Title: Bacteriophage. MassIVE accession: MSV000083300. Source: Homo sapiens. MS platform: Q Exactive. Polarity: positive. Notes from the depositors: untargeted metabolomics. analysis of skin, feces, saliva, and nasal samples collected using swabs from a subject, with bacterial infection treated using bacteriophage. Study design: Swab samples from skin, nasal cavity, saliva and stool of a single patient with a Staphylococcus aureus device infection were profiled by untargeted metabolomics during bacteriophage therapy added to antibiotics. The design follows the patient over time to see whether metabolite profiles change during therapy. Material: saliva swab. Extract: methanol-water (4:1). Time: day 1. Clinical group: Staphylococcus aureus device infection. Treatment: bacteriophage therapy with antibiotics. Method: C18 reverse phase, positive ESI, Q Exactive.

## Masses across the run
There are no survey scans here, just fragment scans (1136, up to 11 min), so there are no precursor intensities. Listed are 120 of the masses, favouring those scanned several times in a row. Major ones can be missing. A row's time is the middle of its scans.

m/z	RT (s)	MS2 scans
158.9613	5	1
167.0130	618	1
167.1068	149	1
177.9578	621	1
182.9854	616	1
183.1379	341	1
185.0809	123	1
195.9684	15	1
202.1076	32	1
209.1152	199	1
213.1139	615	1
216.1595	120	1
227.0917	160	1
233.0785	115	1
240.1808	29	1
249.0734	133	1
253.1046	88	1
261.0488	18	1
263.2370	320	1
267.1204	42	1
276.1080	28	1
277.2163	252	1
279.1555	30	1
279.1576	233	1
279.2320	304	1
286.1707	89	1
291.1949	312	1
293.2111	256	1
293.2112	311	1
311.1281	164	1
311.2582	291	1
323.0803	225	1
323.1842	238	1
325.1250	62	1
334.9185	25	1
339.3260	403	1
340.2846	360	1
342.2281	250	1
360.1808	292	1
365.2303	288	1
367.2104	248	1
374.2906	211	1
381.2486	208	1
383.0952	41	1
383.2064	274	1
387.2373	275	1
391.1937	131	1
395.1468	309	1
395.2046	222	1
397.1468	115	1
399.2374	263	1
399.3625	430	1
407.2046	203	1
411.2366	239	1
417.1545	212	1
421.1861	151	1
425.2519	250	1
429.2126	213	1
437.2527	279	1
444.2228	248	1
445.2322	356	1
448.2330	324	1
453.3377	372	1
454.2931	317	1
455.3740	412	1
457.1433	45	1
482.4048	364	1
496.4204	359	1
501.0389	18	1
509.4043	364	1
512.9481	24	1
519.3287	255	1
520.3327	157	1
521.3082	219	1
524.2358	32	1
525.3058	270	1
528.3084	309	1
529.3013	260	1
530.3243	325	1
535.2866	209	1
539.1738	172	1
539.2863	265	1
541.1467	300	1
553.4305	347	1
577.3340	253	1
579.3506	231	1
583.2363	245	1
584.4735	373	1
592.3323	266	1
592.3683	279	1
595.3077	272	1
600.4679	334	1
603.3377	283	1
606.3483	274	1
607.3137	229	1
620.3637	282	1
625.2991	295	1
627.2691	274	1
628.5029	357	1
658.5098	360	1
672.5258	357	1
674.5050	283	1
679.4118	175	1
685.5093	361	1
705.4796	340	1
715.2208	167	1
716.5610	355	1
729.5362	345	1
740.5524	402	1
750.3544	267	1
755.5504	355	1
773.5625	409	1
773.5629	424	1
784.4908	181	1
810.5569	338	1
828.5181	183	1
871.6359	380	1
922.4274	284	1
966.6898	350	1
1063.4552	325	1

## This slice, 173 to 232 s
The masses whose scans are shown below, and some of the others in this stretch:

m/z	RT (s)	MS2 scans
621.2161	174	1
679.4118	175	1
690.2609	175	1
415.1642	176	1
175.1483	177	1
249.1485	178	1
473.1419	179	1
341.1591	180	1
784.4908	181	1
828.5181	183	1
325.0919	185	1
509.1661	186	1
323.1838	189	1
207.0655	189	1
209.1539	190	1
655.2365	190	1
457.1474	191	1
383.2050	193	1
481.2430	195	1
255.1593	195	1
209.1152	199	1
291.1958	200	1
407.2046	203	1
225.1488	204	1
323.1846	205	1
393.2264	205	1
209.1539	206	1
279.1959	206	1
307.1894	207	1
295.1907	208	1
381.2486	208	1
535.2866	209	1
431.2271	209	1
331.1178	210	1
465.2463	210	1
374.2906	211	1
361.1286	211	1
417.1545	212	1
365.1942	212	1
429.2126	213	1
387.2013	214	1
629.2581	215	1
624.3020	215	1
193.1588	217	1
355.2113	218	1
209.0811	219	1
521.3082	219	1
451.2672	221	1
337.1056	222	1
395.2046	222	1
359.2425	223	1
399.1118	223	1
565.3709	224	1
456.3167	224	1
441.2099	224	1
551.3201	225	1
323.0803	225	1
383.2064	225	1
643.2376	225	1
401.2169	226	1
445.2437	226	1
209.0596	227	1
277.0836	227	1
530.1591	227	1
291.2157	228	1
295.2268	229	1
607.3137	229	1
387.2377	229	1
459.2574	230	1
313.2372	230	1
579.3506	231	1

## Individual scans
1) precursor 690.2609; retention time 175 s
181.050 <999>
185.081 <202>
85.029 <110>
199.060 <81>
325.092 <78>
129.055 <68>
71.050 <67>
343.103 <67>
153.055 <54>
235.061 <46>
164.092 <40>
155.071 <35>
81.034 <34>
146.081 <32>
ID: Likely formula C30H40O17 ([M+NH4]+, ion C30H44NO17+). Class: Tannins.
Annotated peaks:
- 343.103 C15H19O9+
- 325.092 C15H17O8+
- 235.061 C12H11O5+
- 199.060 C9H11O5+
- 185.081 C9H13O4+
- 181.050 C9H9O4+
- 164.092 C6H14NO4+
- 153.055 C8H9O3+
- 129.055 C6H9O3+
- 85.029 C4H5O2+
- 71.050 C4H7O+
Ranked candidates for C30H40O17 [M+NH4]+:
- 0.07 COc1cc(OC)c(OC2OC(COC(=O)c3cc(OC)c(OC4OC(C)C(O)C(O)C4O)c(OC)c3)C(O)C(O)C2O)c(OC)c1 (in silico)
- 0.06 COc1cc(OC2OC(COC(=O)c3cc(OC)c(OC4OC(C)C(O)C(O)C4O)c(OC)c3)C(O)C(O)C2O)cc(OC)c1OC (in silico)
- 0.87 not listed

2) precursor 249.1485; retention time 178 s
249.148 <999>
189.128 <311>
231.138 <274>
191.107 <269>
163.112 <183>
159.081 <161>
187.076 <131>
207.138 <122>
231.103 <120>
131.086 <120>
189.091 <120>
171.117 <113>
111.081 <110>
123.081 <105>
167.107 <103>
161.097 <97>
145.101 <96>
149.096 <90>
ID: Ion formula C15H21O3+; adduct and structure open.
Annotated peaks:
- 249.148 C15H21O3+ (precursor)
- 231.138 C15H19O2+ (H2O lost)
- 207.138 C13H19O2+ (C2H2O lost)
- 191.107 C12H15O2+ (C3H6O lost)
- 189.128 C13H17O+ (C2H4O2 lost)
- 189.091 C12H13O2+ (C3H8O lost)
- 187.076 C12H11O2+
- 171.117 C13H15+ (C2H6O3 lost)
- 167.107 C10H15O2+ (C5H6O lost)
- 163.112 C11H15O+ (C4H6O2 lost)
- 161.097 C11H13O+ (C4H8O2 lost)
- 159.081 C11H11O+ (C4H10O2 lost)
- 149.096 C10H13O+
- 145.101 C11H13+
- 131.086 C10H11+
- 123.081 C8H11O+
- 111.081 C7H11O+

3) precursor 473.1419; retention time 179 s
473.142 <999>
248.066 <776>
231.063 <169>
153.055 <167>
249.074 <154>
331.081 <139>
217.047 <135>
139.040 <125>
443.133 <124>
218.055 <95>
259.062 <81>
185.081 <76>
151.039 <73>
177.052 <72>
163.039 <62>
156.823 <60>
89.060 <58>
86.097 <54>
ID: Ion formula C22H26NaO10+; adduct and structure open.
Annotated peaks:
- 473.142 C22H26NaO10+ (precursor)
- 443.133 C21H24NaO9+ (CH2O lost)
- 331.081 C17H15O7+
- 249.074 C11H14NaO5+
- 248.066 C11H13NaO5+•
- 231.063 C11H12NaO4+
- 218.055 C10H11NaO4+•
- 217.047 C10H10NaO4+
- 185.081 C9H13O4+
- 177.052 C8H10NaO3+
- 163.039 C9H7O3+
- 153.055 C8H9O3+
- 151.039 C8H7O3+
- 139.040 C7H7O3+
- 89.060 C4H9O2+

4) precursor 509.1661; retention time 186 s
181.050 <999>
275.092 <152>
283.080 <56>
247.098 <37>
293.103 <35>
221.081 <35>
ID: Likely formula C24H28O12 ([M+H]+, ion C24H29O12+).
Annotated peaks:
- 275.092 C15H15O5+
- 181.050 C9H9O4+

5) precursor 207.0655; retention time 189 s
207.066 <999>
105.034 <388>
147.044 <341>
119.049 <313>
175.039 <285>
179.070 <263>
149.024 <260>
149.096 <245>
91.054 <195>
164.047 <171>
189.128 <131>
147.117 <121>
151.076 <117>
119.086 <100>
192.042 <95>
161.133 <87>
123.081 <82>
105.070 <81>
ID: Ion formula C11H11O4+; adduct and structure open.
Annotated peaks:
- 207.066 C11H11O4+ (precursor)
- 192.042 C10H8O4+•
- 179.070 C10H11O3+ (CO lost)
- 175.039 C10H7O3+ (CH4O lost)
- 164.047 C9H8O3+•
- 151.076 C9H11O2+ (C2O2 lost)
- 149.024 C8H5O3+ (C3H6O lost)
- 147.044 C9H7O2+ (C2H4O2 lost)
- 123.081 C8H11O+ (C3O3 lost)
- 119.086 C9H11+ (C2O4 lost)
- 119.049 C8H7O+ (C3H4O3 lost)
- 105.070 C8H9+
- 105.034 C7H5O+
- 91.054 C7H7+

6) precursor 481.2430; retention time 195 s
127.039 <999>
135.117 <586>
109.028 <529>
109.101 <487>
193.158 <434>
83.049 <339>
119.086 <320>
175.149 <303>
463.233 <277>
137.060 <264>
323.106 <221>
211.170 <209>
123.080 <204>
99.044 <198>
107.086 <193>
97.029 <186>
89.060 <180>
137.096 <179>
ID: Ion formula C25H37O9+; adduct and structure open.
Annotated peaks:
- 463.233 C25H35O8+ (H2O lost)
- 211.170 C13H23O2+
- 193.158 C13H21O+
- 175.149 C13H19+
- 137.096 C9H13O+
- 137.060 C8H9O2+
- 135.117 C10H15+
- 127.039 C6H7O3+
- 123.080 C8H11O+
- 119.086 C9H11+
- 109.101 C8H13+
- 109.028 C6H5O2+
- 107.086 C8H11+
- 99.044 C5H7O2+
- 97.029 C5H5O2+
- 89.060 C4H9O2+
- 83.049 C5H7O+

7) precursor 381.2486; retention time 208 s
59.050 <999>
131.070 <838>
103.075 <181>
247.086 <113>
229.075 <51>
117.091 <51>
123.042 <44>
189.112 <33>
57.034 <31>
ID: Likely formula C18H36O8 ([M+H]+, ion C18H37O8+).
Annotated peaks:
- 131.070 C6H11O3+
- 117.091 C6H13O2+
- 103.075 C5H11O2+
- 59.050 C3H7O+
Ranked candidates for C18H36O8 [M+H]+:
- 0.18 CC(O)COC(C)COC(C)COC(C)COC(C)COC(C)C(=O)O (in silico)
- 0.05 CC(O)COC(C)COC(C)COC(C)C(=O)OC(C)COC(C)CO
- 0.03 CC(O)COC(C)COC(C)COC(C)COC(C)COCCC(=O)O
- 0.74 not listed

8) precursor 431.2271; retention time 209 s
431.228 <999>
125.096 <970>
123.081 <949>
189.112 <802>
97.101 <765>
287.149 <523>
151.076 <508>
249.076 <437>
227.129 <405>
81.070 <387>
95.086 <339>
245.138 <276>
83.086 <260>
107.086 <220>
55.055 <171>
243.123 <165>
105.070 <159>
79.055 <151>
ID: Ion formula C21H35O9+; adduct and structure open.
Annotated peaks:
- 431.228 C21H35O9+ (precursor)
- 287.149 C14H23O6+
- 245.138 C12H21O5+
- 243.123 C12H19O5+
- 227.129 C12H19O4+
- 189.112 C9H17O4+
- 151.076 C9H11O2+
- 125.096 C8H13O+
- 123.081 C8H11O+
- 107.086 C8H11+
- 105.070 C8H9+
- 97.101 C7H13+
- 95.086 C7H11+
- 83.086 C6H11+
- 81.070 C6H9+
- 79.055 C6H7+
- 55.055 C4H7+

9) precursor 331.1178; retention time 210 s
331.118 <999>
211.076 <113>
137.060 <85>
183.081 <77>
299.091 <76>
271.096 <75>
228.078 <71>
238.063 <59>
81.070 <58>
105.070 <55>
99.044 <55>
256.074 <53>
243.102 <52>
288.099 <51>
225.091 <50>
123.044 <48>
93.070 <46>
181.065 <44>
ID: Ion formula C18H19O6+; adduct and structure open.
Annotated peaks:
- 331.118 C18H19O6+ (precursor)
- 299.091 C17H15O5+ (CH4O lost)
- 288.099 C16H16O5+•
- 256.074 C15H12O4+•
- 243.102 C15H15O3+ (C3H4O3 lost)
- 238.063 C15H10O3+•
- 228.078 C14H12O3+•
- 225.091 C15H13O2+
- 211.076 C14H11O2+
- 183.081 C13H11O+
- 181.065 C13H9O+
- 137.060 C8H9O2+
- 123.044 C7H7O2+
- 105.070 C8H9+
- 99.044 C5H7O2+
- 93.070 C7H9+
- 81.070 C6H9+

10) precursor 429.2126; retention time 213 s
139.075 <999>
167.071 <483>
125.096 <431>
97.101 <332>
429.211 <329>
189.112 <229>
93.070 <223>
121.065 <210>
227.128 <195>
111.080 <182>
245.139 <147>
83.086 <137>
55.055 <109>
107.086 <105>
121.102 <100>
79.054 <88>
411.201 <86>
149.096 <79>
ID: Ion formula C21H33O9+; adduct and structure open.
Annotated peaks:
- 429.211 C21H33O9+ (precursor)
- 411.201 C21H31O8+ (H2O lost)
- 245.139 C12H21O5+
- 227.128 C12H19O4+
- 189.112 C9H17O4+
- 167.071 C9H11O3+
- 149.096 C10H13O+
- 139.075 C8H11O2+
- 125.096 C8H13O+
- 121.102 C9H13+
- 121.065 C8H9O+
- 111.080 C7H11O+
- 107.086 C8H11+
- 97.101 C7H13+
- 93.070 C7H9+
- 83.086 C6H11+
- 79.054 C6H7+
- 55.055 C4H7+

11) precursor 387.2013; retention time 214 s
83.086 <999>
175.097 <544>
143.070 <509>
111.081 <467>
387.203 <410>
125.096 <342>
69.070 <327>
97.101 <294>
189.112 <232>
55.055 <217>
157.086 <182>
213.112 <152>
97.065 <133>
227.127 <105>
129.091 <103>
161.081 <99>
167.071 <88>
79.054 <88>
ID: Ion formula probably C19H31O8+.
Annotated peaks:
- 387.203 C19H31O8+ (precursor)
- 227.127 C12H19O4+
- 213.112 C11H17O4+
- 189.112 C9H17O4+
- 175.097 C8H15O4+
- 167.071 C9H11O3+
- 161.081 C7H13O4+
- 157.086 C8H13O3+
- 143.070 C7H11O3+
- 129.091 C7H13O2+
- 125.096 C8H13O+
- 111.081 C7H11O+
- 97.101 C7H13+
- 97.065 C6H9O+
- 83.086 C6H11+
- 79.054 C6H7+
- 69.070 C5H9+
- 55.055 C4H7+

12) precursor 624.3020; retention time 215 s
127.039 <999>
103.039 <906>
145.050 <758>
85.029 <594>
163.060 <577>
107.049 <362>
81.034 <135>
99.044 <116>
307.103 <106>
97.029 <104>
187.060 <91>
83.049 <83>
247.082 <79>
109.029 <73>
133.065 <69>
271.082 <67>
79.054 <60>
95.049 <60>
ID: Likely formula C31H42O12 ([M+NH4]+, ion C31H46NO12+). Class: Saccharolipids.
Annotated peaks:
- 307.103 C12H19O9+
- 271.082 C12H15O7+
- 247.082 C10H15O7+
- 187.060 C8H11O5+
- 163.060 C6H11O5+
- 145.050 C6H9O4+
- 133.065 C9H9O+
- 127.039 C6H7O3+
- 109.029 C6H5O2+
- 107.049 C7H7O+
- 103.039 C4H7O3+
- 99.044 C5H7O2+
- 97.029 C5H5O2+
- 95.049 C6H7O+
- 85.029 C4H5O2+
- 83.049 C5H7O+
- 81.034 C5H5O+
- 79.054 C6H7+
Ranked candidates for C31H42O12 [M+NH4]+:
- 0.15 CC(O)(CC(=O)O)CC(=O)OCC1OC(OC(CCCCc2ccc(O)cc2)CCc2ccc(O)cc2)C(O)C(O)C1O (in silico)
- 0.85 not listed

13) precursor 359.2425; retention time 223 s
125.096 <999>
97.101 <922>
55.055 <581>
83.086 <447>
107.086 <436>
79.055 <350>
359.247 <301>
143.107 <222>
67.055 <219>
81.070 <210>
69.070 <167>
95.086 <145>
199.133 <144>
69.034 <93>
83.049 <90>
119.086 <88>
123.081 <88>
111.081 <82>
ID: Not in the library, but it fragments like Bonactin (CCC(O)CC1CCC(C(C)C(=O)OC(C)CC2CCC(C(C)C(=O)O)O2)O1) offset by -42.0106 = -C2H2O. Ion C19H35O6+, neutral C19H34O6. The formula is firmer than the structure.
Annotated peaks:
- 359.247 C19H35O6+ (precursor)
- 199.133 C11H19O3+
- 143.107 C8H15O2+
- 125.096 C8H13O+
- 123.081 C8H11O+
- 111.081 C7H11O+
- 107.086 C8H11+
- 97.101 C7H13+
- 95.086 C7H11+
- 83.086 C6H11+
- 83.049 C5H7O+
- 81.070 C6H9+
- 79.055 C6H7+
- 69.070 C5H9+
- 69.034 C4H5O+
- 67.055 C5H7+
- 55.055 C4H7+

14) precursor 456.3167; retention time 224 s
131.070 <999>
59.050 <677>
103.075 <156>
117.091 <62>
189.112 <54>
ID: Likely formula C21H42O9 ([M+NH4]+, ion C21H46NO9+). Class: Organooxygen compounds.
Annotated peaks:
- 189.112 C9H17O4+
- 131.070 C6H11O3+
- 117.091 C6H13O2+
- 103.075 C5H11O2+
- 59.050 C3H7O+
Ranked candidates for C21H42O9 [M+NH4]+:
- 0.15 CC(O)COC(C)COC(C)COC(C)COC(C)COC(C)COC(C)C(=O)O (in silico)
- 0.05 CC(O)COC(C)COC(C)COC(C)COC(C)COC(C)COCCC(=O)O
- 0.80 not listed

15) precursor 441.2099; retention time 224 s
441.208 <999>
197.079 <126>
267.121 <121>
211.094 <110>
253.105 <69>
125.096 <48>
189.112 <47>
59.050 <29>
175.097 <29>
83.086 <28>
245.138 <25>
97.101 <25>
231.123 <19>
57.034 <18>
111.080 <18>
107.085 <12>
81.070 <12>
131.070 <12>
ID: Ion formula probably C20H34NaO9+.
Annotated peaks:
- 441.208 C20H34NaO9+ (precursor)
- 267.121 C12H20NaO5+
- 253.105 C11H18NaO5+
- 245.138 C12H21O5+
- 231.123 C11H19O5+
- 211.094 C9H16NaO4+
- 197.079 C8H14NaO4+
- 189.112 C9H17O4+
- 175.097 C8H15O4+
- 131.070 C6H11O3+
- 125.096 C8H13O+
- 111.080 C7H11O+
- 107.085 C8H11+
- 97.101 C7H13+
- 83.086 C6H11+
- 81.070 C6H9+
- 59.050 C3H7O+
- 57.034 C3H5O+

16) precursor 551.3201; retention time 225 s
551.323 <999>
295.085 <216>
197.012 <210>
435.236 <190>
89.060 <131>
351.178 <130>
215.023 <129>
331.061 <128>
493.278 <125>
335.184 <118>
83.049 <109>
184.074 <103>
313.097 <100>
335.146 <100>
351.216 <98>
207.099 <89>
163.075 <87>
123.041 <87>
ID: Small ions: 89.060 C4H9O2+, 83.049 C5H7O+. Possible markers: 89.060 (polyethylene glycol unit).

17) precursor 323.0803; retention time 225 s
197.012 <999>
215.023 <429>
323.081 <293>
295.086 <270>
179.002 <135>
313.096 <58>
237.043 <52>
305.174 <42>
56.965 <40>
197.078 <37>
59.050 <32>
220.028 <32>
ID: Likely metal adduct ion.

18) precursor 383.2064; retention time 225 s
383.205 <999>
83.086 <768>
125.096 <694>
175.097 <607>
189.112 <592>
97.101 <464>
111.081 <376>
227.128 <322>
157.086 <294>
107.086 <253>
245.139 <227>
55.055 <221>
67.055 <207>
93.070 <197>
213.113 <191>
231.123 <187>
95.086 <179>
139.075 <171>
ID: Ion formula probably C20H31O7+. Another ion of the same compound would help confirm this.
Annotated peaks:
- 383.205 C20H31O7+ (precursor)
- 245.139 C12H21O5+
- 231.123 C11H19O5+
- 227.128 C12H19O4+
- 213.113 C11H17O4+
- 189.112 C9H17O4+
- 175.097 C8H15O4+
- 157.086 C8H13O3+
- 139.075 C8H11O2+
- 125.096 C8H13O+
- 111.081 C7H11O+
- 107.086 C8H11+
- 97.101 C7H13+
- 95.086 C7H11+
- 93.070 C7H9+
- 83.086 C6H11+
- 67.055 C5H7+
- 55.055 C4H7+

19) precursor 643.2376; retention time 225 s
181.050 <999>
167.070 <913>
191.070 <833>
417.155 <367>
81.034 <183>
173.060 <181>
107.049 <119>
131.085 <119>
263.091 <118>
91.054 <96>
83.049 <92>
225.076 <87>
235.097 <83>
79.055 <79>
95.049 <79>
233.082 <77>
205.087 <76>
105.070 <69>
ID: Likely formula C33H38O13 ([M+H]+, ion C33H39O13+).
Annotated peaks:
- 417.155 C22H25O8+
- 263.091 C14H15O5+
- 235.097 C13H15O4+
- 233.082 C13H13O4+
- 225.076 C11H13O5+
- 205.087 C12H13O3+
- 191.070 C11H11O3+
- 181.050 C9H9O4+
- 173.060 C11H9O2+
- 167.070 C9H11O3+
- 131.085 C10H11+
- 107.049 C7H7O+
- 105.070 C8H9+
- 95.049 C6H7O+
- 91.054 C7H7+
- 83.049 C5H7O+
- 81.034 C5H5O+
- 79.055 C6H7+

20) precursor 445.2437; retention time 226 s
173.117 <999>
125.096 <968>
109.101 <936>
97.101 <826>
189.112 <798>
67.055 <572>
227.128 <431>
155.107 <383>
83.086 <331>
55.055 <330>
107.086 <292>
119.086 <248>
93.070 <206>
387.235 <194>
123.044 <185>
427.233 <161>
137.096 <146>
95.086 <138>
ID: Ion formula probably C22H37O9+.
Annotated peaks:
- 427.233 C22H35O8+ (H2O lost)
- 227.128 C12H19O4+
- 189.112 C9H17O4+
- 173.117 C9H17O3+
- 155.107 C9H15O2+
- 137.096 C9H13O+
- 125.096 C8H13O+
- 123.044 C7H7O2+
- 119.086 C9H11+
- 109.101 C8H13+
- 107.086 C8H11+
- 97.101 C7H13+
- 95.086 C7H11+
- 93.070 C7H9+
- 83.086 C6H11+
- 67.055 C5H7+
- 55.055 C4H7+

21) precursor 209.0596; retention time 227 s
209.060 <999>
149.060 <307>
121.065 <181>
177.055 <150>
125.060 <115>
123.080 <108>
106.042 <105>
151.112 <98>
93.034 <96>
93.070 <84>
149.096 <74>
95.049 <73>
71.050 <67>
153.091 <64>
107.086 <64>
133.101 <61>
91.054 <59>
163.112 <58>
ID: Small ions: 71.050 C4H7O+.

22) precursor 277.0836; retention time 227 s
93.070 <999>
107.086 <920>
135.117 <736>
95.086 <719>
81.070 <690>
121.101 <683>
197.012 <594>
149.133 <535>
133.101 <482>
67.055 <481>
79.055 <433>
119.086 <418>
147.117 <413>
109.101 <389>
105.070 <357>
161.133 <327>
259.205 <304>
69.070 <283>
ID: Candidate ion formulas, none certain: C11H18O6P+ 0.67. The first would be C11H17O6P as [M+H]+. Under C11H18O6P+: fragment formulas: 147.117 C11H15+, 135.117 C10H15+, 133.101 C10H13+, 121.101 C9H13+, 119.086 C9H11+, 109.101 C8H13+, 107.086 C8H11+, 105.070 C8H9+, 95.086 C7H11+, 93.070 C7H9+, 81.070 C6H9+, 79.055 C6H7+, 69.070 C5H9+, 67.055 C5H7+.

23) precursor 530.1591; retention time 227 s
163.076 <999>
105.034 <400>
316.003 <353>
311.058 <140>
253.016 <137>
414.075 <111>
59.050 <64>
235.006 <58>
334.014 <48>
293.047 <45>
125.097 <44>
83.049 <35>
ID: Candidate ion formulas, none certain: C25H28N3O8S+ 0.28. Small ions: 59.050 C3H7O+.

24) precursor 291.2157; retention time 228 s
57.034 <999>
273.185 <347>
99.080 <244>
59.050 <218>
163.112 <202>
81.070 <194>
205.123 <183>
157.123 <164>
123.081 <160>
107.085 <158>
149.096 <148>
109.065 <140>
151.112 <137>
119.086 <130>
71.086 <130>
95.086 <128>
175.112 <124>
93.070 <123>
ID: Ion formula probably C15H31O5+. Possibly formed in the source.
Annotated peaks:
- 175.112 C12H15O+
- 157.123 C9H17O2+
- 151.112 C10H15O+
- 149.096 C10H13O+
- 123.081 C8H11O+
- 119.086 C9H11+
- 109.065 C7H9O+
- 107.085 C8H11+
- 99.080 C6H11O+
- 95.086 C7H11+
- 93.070 C7H9+
- 81.070 C6H9+
- 71.086 C5H11+
- 59.050 C3H7O+
- 57.034 C3H5O+

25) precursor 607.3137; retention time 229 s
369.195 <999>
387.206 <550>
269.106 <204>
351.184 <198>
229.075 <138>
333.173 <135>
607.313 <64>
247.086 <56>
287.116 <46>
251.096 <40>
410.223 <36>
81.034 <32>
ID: Ion formula probably C33H43N4O7+. A better scan would help confirm this.

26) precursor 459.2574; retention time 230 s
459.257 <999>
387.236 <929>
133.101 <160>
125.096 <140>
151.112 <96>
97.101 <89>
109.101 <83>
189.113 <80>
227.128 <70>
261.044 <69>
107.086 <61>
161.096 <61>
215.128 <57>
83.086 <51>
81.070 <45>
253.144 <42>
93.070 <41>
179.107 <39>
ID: Ion formula probably C23H39O9+. A better scan would help confirm this.

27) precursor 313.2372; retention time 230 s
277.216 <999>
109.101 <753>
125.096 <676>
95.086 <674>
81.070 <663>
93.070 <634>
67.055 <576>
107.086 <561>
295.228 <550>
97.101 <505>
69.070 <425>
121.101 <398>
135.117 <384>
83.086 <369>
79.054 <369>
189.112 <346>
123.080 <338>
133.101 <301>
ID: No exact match. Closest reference: FA 18:2;O ([M+H]+ 297.2424), shifted by +15.9949 (+O). Ion C18H33O4+, neutral C18H32O4. Most simply an extra oxygen (hydroxylated or oxidized form), position undetermined. Treat the relationship as a lead only.
Annotated peaks:
- 277.216 C18H29O2+ (2 H2O lost)
- 189.112 C9H17O4+
- 135.117 C10H15+
- 133.101 C10H13+
- 125.096 C8H13O+
- 123.080 C8H11O+
- 121.101 C9H13+
- 109.101 C8H13+
- 107.086 C8H11+
- 97.101 C7H13+
- 95.086 C7H11+
- 93.070 C7H9+
- 83.086 C6H11+
- 81.070 C6H9+
- 79.054 C6H7+
- 69.070 C5H9+
- 67.055 C5H7+

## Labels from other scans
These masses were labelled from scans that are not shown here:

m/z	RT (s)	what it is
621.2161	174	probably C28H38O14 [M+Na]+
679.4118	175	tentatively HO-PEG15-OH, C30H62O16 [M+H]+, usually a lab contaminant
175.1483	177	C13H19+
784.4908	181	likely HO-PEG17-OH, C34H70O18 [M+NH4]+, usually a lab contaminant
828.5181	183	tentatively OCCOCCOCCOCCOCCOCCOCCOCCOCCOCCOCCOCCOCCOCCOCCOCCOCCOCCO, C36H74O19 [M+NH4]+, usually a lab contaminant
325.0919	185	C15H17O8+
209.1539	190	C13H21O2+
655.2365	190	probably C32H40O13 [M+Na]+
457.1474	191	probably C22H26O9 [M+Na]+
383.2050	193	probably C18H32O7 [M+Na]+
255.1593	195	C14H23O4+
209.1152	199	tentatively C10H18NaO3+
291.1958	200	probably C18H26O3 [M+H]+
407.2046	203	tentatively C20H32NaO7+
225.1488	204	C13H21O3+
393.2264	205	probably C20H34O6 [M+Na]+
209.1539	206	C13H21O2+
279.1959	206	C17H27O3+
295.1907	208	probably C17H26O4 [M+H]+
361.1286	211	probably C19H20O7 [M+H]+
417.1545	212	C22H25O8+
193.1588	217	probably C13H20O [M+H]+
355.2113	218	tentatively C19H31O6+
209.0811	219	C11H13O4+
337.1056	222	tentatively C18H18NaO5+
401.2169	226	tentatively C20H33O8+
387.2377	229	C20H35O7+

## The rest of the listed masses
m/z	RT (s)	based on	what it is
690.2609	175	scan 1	probably C30H40O17 [M+NH4]+
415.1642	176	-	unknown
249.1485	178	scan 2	C15H21O3+
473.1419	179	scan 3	C22H26NaO10+
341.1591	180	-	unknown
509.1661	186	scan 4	probably C24H28O12 [M+H]+
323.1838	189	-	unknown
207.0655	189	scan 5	C11H11O4+
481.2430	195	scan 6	C25H37O9+
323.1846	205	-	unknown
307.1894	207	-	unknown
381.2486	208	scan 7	probably C18H36O8 [M+H]+
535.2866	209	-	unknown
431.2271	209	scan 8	C21H35O9+
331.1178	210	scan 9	C18H19O6+
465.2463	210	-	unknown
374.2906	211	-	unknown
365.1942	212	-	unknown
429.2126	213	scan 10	C21H33O9+
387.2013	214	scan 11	tentatively C19H31O8+
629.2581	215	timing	probably [M+Na]+ of the molecule that gives 624.3020 (C31H42O12)
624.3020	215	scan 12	probably C31H42O12 [M+NH4]+
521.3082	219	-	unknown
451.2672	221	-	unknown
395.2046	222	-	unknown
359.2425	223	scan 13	C19H35O6+
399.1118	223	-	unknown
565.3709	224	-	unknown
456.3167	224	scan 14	probably C21H42O9 [M+NH4]+
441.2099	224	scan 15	tentatively C20H34NaO9+
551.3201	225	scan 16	unknown
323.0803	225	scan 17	probably a metal adduct ion
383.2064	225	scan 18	tentatively C20H31O7+
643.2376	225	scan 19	probably C33H38O13 [M+H]+
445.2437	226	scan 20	tentatively C22H37O9+
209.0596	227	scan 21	unknown
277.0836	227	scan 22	unknown
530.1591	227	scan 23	unknown
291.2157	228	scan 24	tentatively C15H31O5+
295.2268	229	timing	probably [M+H-H2O]+ of the molecule that gives 313.2372 (C18H32O4)
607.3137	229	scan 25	tentatively C33H43N4O7+
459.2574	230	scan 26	tentatively C23H39O9+
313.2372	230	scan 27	probably C18H32O4 [M+H]+
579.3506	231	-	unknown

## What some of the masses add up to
- At 215 s, 2 masses probably come from one molecule, C31H42O12: 624.3020 [M+NH4]+ and 629.2581 [M+Na]+.
- At 230 s, 2 masses probably come from one molecule, C18H32O4: 313.2372 [M+H]+ and 295.2268 [M+H-H2O]+.